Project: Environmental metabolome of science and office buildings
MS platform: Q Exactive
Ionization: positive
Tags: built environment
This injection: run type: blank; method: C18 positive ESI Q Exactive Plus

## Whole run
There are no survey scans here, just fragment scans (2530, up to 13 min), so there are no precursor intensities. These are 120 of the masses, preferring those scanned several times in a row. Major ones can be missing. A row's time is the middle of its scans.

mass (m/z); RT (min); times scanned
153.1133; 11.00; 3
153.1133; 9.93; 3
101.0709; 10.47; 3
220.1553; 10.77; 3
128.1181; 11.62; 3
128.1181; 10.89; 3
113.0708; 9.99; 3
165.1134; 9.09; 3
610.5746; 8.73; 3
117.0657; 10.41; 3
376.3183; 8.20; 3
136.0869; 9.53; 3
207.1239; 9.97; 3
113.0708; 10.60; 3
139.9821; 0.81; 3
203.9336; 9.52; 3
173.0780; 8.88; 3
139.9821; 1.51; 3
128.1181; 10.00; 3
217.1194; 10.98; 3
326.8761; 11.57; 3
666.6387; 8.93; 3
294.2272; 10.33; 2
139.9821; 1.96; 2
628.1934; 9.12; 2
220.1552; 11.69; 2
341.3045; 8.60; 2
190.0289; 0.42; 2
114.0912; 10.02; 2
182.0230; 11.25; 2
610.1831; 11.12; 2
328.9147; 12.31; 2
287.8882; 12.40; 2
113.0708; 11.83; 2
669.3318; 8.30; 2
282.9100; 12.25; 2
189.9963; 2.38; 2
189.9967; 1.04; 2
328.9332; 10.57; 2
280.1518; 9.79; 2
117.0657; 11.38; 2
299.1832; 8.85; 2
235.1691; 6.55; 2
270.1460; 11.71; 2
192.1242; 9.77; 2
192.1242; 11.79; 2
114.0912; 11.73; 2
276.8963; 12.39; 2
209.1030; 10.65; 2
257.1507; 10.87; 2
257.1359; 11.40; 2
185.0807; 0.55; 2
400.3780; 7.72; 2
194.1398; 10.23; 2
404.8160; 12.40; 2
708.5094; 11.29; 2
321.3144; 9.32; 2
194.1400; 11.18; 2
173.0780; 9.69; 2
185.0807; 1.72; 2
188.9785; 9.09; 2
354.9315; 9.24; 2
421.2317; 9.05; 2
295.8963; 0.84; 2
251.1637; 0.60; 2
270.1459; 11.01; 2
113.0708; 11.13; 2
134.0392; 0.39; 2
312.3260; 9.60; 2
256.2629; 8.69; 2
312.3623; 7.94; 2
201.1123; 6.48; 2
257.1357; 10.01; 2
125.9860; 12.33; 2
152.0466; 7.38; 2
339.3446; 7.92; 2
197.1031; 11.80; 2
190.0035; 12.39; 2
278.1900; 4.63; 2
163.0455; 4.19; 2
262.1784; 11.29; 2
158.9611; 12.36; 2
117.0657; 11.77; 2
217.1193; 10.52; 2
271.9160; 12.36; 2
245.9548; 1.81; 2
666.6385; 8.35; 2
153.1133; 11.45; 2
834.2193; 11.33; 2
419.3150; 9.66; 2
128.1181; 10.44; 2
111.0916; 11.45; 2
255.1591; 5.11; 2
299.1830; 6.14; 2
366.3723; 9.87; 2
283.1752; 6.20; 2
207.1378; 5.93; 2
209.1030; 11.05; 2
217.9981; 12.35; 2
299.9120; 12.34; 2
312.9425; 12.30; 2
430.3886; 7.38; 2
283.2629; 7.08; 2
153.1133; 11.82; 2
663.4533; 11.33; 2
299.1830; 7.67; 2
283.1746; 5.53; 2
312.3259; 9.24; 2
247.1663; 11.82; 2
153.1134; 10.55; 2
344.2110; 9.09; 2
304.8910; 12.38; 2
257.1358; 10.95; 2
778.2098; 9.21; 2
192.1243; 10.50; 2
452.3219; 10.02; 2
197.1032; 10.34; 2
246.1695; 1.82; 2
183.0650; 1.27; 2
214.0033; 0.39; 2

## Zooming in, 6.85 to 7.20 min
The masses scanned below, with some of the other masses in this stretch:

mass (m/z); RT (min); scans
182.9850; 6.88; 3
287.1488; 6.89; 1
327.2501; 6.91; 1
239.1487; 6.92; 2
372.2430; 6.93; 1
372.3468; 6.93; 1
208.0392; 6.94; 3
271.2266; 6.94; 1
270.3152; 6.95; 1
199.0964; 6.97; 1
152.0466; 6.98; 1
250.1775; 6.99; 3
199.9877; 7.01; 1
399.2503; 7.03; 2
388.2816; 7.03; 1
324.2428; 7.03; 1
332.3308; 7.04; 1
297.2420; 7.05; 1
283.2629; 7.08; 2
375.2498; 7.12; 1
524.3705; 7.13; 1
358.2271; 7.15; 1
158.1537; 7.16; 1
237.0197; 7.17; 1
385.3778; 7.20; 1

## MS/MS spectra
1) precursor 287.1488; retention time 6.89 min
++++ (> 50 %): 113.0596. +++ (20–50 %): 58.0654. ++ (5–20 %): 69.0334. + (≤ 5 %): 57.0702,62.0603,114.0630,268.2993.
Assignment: Tentatively C=C(C)C(=O)OCCOCCOCCOC(=O)C(=C)C or a related isomer (C14H22O6, [M+H]+). Confidence 0.52.
Candidates for C14H22O6 [M+H]+, with the chance of each: 0.39 C=C(C)C(=O)OCCOCCOCCOC(=O)C(=C)C | 0.61 not listed
Assigned peaks: 69.0334 C4H5O+ | 113.0596 C6H9O2+ loss of C8H14O4

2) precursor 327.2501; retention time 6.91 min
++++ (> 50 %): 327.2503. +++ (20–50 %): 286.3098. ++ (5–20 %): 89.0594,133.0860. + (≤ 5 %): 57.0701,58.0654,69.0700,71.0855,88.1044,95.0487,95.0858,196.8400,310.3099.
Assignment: Tentative composition C17H36NaO4+.

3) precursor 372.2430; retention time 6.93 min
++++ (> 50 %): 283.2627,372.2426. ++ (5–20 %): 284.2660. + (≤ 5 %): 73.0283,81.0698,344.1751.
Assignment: Tentative composition C25H30N3+.

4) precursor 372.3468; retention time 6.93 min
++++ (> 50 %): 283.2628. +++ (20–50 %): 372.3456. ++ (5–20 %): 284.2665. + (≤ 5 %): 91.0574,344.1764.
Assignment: Likely 2-hexadecanoyloxyethyl-(2-hydroxyethyl)-dimethylazanium, CCCCCCCCCCCCCCCC(=O)OCC[N+](C)(C)CCO or a close isomer (C22H46NO3, [M]+). Confidence 0.79.
Assigned peaks: 283.2628 C18H35O2+ loss of C4H11NO | 372.3456 precursor

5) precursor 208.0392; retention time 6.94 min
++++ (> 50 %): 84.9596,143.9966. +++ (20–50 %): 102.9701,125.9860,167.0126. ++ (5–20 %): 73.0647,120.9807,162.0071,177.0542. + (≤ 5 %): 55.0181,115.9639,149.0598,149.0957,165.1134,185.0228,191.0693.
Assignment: Probably not a sample metabolite as such: calcium adduct ion, CaC7H10N3O2+. Confidence 0.80.

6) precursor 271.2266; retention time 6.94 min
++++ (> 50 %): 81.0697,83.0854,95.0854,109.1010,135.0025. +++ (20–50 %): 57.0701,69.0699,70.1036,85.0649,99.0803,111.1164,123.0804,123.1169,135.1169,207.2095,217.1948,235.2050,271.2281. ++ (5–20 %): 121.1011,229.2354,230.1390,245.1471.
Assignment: Likely formula C16H30O3 ([M+H]+, ion C16H31O3+). Confidence 0.84.
Assigned peaks: 57.0701 C4H9+ | 69.0699 C5H9+ | 81.0697 C6H9+ loss of C10H22O3 | 83.0854 C6H11+ loss of C10H20O3 | 85.0649 C5H9O+ loss of C11H22O2 | 95.0854 C7H11+ loss of C9H20O3 | 99.0803 C6H11O+ loss of C10H20O2 | 109.1010 C8H13+ loss of C8H18O3 | 111.1164 C8H15+ loss of C8H16O3 | 121.1011 C9H13+ | 123.0804 C8H11O+ | 123.1169 C9H15+ loss of C7H16O3 | 135.1169 C10H15+ | 207.2095 C15H27+ loss of CH2O2 + H2O | 217.1948 C16H25+ loss of 3 H2O | 235.2050 C16H27O+ loss of 2 H2O | 271.2281 precursor

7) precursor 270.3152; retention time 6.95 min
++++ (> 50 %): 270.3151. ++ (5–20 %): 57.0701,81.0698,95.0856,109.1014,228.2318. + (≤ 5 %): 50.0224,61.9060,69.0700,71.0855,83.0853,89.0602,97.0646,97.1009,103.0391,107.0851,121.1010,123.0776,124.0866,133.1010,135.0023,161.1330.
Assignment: Ion formula C18H40N+; adduct and structure open.

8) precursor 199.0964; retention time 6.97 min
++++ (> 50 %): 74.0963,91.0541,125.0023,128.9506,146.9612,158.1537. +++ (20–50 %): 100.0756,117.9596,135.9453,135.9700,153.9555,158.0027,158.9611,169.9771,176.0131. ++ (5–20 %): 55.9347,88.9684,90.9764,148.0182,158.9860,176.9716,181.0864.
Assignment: Tentative composition C10H15O4+. The call may need more than this one scan. Some main peaks are unassigned, so the spectrum may be mixed.

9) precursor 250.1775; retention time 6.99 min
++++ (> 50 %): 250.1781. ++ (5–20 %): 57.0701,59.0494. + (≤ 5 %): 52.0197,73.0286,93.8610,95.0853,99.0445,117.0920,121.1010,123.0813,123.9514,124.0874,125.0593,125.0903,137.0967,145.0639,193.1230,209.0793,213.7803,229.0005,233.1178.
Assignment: Ion formula C13H25NNaO2+; adduct and structure open. Another ion of the same compound would help confirm this. Confidence 0.98.
Assigned peaks: 57.0701 C4H9+ loss of C9H16NNaO2 | 59.0494 C3H7O+ loss of C10H18NNaO | 73.0286 C3H5O2+ loss of C10H20NNa | 95.0853 C7H11+ loss of C6H14NNaO2 | 99.0445 C5H7O2+ loss of C8H18NNa | 121.1010 C9H13+ | 125.0593 C7H9O2+ | 137.0967 C9H13O+ | 250.1781 precursor

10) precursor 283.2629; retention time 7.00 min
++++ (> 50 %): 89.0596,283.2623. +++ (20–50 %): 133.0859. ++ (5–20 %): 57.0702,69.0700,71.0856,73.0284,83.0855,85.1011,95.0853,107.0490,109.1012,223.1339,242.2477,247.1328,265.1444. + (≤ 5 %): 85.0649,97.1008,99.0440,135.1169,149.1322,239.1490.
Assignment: Likely formula C18H34O2 ([M+H]+, ion C18H35O2+). Confidence 0.87.
Assigned peaks: 57.0702 C4H9+ | 69.0700 C5H9+ | 71.0856 C5H11+ | 73.0284 C3H5O2+ | 83.0855 C6H11+ | 85.0649 C5H9O+ loss of C13H26O | 85.1011 C6H13+ loss of C12H22O2 | 95.0853 C7H11+ loss of C11H24O2 | 97.1008 C7H13+ loss of C11H22O2 | 99.0440 C5H7O2+ loss of C13H28 | 109.1012 C8H13+ loss of C10H22O2 | 135.1169 C10H15+ | 149.1322 C11H17+ | 283.2623 precursor

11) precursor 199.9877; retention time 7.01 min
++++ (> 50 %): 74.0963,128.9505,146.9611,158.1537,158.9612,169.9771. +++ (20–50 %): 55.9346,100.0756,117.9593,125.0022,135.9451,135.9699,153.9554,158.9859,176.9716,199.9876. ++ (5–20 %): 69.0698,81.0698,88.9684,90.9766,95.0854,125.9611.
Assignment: Probably not a sample metabolite as such: iron adduct ion, FeC5H8N2O3+. Confidence 0.93.

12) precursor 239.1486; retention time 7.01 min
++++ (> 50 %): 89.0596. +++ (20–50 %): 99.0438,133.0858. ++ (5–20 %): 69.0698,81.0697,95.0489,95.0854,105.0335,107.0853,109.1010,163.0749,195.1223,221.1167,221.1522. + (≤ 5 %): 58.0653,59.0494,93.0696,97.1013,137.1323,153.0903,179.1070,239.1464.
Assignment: Tentatively pentaethylene glycol, OCCOCCOCCOCCOCCO or a related isomer (C10H22O6, [M+H]+). Confidence 0.66.
Candidates for C10H22O6 [M+H]+, with the chance of each: 0.30 pentaethylene glycol, OCCOCCOCCOCCOCCO | 0.70 not listed
Assigned peaks: 59.0494 C3H7O+ loss of C7H16O5 | 69.0698 C5H9+ | 81.0697 C6H9+ | 89.0596 C4H9O2+ loss of C6H14O4 | 93.0696 C7H9+ | 95.0489 C6H7O+ | 95.0854 C7H11+ | 97.1013 C7H13+ | 99.0438 C5H7O2+ | 105.0335 C7H5O+ | 107.0853 C8H11+ | 109.1010 C8H13+ | 133.0858 C6H13O3+ loss of C4H10O3 | 153.0903 C9H13O2+ | 195.1223 C8H19O5+ loss of C2H4O | 239.1464 precursor

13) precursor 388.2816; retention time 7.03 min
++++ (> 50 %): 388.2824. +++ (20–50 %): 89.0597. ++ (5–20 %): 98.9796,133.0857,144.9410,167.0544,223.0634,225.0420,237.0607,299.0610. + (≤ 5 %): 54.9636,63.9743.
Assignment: Likely siloxane background ion. Confidence 0.95.

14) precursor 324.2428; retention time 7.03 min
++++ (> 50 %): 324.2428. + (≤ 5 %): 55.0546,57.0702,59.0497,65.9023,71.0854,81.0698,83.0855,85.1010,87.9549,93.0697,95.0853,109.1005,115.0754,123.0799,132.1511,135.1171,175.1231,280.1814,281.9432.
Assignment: Tentative composition C21H30N3+. Confidence 0.64.
Assigned peaks: 55.0546 C4H7+ | 57.0702 C4H9+ | 71.0854 C5H11+ | 81.0698 C6H9+ | 83.0855 C6H11+ | 85.1010 C6H13+ | 93.0697 C7H9+ | 95.0853 C7H11+ | 109.1005 C8H13+ | 123.0799 C6H9N3+• | 135.1171 C10H15+ loss of C11H15N3 | 175.1231 C11H15N2+ loss of C10H15N | 280.1814 C18H22N3+ loss of C3H8 | 324.2428 precursor

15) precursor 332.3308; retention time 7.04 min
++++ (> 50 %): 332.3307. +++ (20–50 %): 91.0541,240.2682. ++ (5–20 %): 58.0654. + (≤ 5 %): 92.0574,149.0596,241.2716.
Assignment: Ion formula C23H42N+; adduct and structure open. Confidence 1.00. Class: Benzene and substituted derivatives.
Assigned peaks: 58.0654 C3H8N+ | 91.0541 C7H7+ | 240.2682 C16H34N+ loss of C7H8 | 332.3307 precursor

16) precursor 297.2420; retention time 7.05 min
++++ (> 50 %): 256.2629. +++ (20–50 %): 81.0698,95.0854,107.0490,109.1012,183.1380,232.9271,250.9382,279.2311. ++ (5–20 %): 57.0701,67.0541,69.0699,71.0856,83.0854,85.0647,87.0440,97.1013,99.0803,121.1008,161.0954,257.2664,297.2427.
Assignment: Ion formula C18H33O3+; adduct and structure open. Confidence 1.00.
Assigned peaks: 57.0701 C4H9+ | 67.0541 C5H7+ | 69.0699 C5H9+ | 71.0856 C5H11+ | 81.0698 C6H9+ | 83.0854 C6H11+ | 85.0647 C5H9O+ | 87.0440 C4H7O2+ | 95.0854 C7H11+ | 97.1013 C7H13+ | 99.0803 C6H11O+ loss of C12H22O2 | 107.0490 C7H7O+ | 109.1012 C8H13+ loss of C10H20O3 | 121.1008 C9H13+ loss of C9H20O3 | 161.0954 C11H13O+ | 183.1380 C11H19O2+ loss of C7H14O | 279.2311 C18H31O2+ loss of H2O | 297.2427 precursor

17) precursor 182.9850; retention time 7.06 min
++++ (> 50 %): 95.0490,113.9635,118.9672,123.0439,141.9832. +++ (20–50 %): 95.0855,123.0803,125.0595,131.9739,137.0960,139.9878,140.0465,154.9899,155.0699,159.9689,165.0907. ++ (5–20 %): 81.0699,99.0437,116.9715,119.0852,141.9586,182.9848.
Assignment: Likely inorganic or metal-containing ion. A better scan would help confirm this. Confidence 0.78.

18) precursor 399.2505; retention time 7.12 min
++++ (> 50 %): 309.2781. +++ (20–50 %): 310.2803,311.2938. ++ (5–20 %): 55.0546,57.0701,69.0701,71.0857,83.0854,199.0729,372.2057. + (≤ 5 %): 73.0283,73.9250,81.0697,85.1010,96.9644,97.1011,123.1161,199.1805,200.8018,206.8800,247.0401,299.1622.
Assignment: Ion formula C18H40O7P+; adduct and structure open. Some main peaks are unassigned, so the spectrum may be mixed.

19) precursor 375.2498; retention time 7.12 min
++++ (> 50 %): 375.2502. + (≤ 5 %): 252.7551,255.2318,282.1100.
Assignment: Tentative composition C21H36NaO4+. Another ion of the same compound would help confirm this.

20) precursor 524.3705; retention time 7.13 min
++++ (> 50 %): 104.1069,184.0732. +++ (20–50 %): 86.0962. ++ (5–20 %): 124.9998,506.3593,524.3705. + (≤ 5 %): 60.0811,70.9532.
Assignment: LPC 18:0, C26H54NO7P, [M+H]+; lysophosphatidylcholine by its class-specific fragments. The spectrum gives chain length, not branching or attachment site.
Assigned peaks: 86.0962 C5H12N+ | 104.1069 C5H14NO+ | 124.9998 C2H6O4P+ | 184.0732 C5H15NO4P+ | 506.3593 C26H53NO6P+ loss of H2O | 524.3705 precursor

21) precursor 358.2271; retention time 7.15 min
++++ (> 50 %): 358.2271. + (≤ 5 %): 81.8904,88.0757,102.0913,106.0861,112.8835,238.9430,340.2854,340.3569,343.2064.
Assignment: Ion formula C24H28N3+; adduct and structure open. A better scan would help confirm this.

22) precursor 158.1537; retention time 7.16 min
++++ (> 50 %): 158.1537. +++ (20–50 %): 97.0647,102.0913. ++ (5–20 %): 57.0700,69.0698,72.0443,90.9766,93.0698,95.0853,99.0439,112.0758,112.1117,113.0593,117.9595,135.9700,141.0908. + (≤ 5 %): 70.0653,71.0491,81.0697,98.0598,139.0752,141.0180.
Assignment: Likely formula C9H19NO ([M+H]+, ion C9H20NO+).

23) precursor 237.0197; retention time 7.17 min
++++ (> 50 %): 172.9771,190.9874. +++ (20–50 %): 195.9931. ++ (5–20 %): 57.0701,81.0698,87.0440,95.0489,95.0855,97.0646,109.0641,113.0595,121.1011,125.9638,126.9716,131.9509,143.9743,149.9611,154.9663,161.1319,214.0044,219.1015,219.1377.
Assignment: Likely inorganic or metal-containing ion. Confidence 0.80.

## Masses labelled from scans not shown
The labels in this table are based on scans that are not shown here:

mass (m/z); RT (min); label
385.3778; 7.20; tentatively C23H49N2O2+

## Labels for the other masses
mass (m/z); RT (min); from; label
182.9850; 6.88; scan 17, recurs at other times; probably an inorganic or metal-containing ion (perhaps background, or a peak's tail)
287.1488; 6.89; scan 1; tentatively C=C(C)C(=O)OCCOCCOCCOC(=O)C(=C)C or an isomer, C14H22O6 [M+H]+, usually a lab contaminant
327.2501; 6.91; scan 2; tentatively C17H36NaO4+
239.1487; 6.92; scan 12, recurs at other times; tentatively pentaethylene glycol or an isomer, C10H22O6 [M+H]+, usually a lab contaminant (perhaps background, or a peak's tail)
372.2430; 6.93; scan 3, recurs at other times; tentatively C25H30N3+ (perhaps background, or a peak's tail)
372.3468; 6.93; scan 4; likely 2-hexadecanoyloxyethyl-(2-hydroxyethyl)-dimethylazanium or an isomer, C22H46NO3 [M]+
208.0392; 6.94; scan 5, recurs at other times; probably a calcium adduct ion (perhaps background, or a peak's tail)
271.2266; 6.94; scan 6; probably C16H30O3 [M+H]+
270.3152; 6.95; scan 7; probably C18H40N+
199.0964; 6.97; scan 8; tentatively C10H15O4+ (the spectrum may be mixed)
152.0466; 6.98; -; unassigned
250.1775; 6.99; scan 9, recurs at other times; probably C13H25NNaO2+ (perhaps background, or a peak's tail)
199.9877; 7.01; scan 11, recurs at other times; probably an iron adduct ion (perhaps background, or a peak's tail)
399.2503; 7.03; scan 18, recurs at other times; probably C18H40O7P+ (the spectrum may be mixed) (perhaps background, or a peak's tail)
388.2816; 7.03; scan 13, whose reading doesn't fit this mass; unassigned
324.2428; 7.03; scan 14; tentatively C21H30N3+
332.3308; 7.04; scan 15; C23H42N+
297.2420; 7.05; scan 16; C18H33O3+
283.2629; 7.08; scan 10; probably C18H34O2 [M+H]+
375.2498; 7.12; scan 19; tentatively C21H36NaO4+
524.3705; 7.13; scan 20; LPC 18:0, C26H54NO7P [M+H]+
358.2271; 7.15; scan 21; probably C24H28N3+
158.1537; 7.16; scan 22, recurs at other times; probably C9H19NO [M+H]+ (perhaps background, or a peak's tail)
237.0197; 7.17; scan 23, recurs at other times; probably an inorganic or metal-containing ion (perhaps background, or a peak's tail)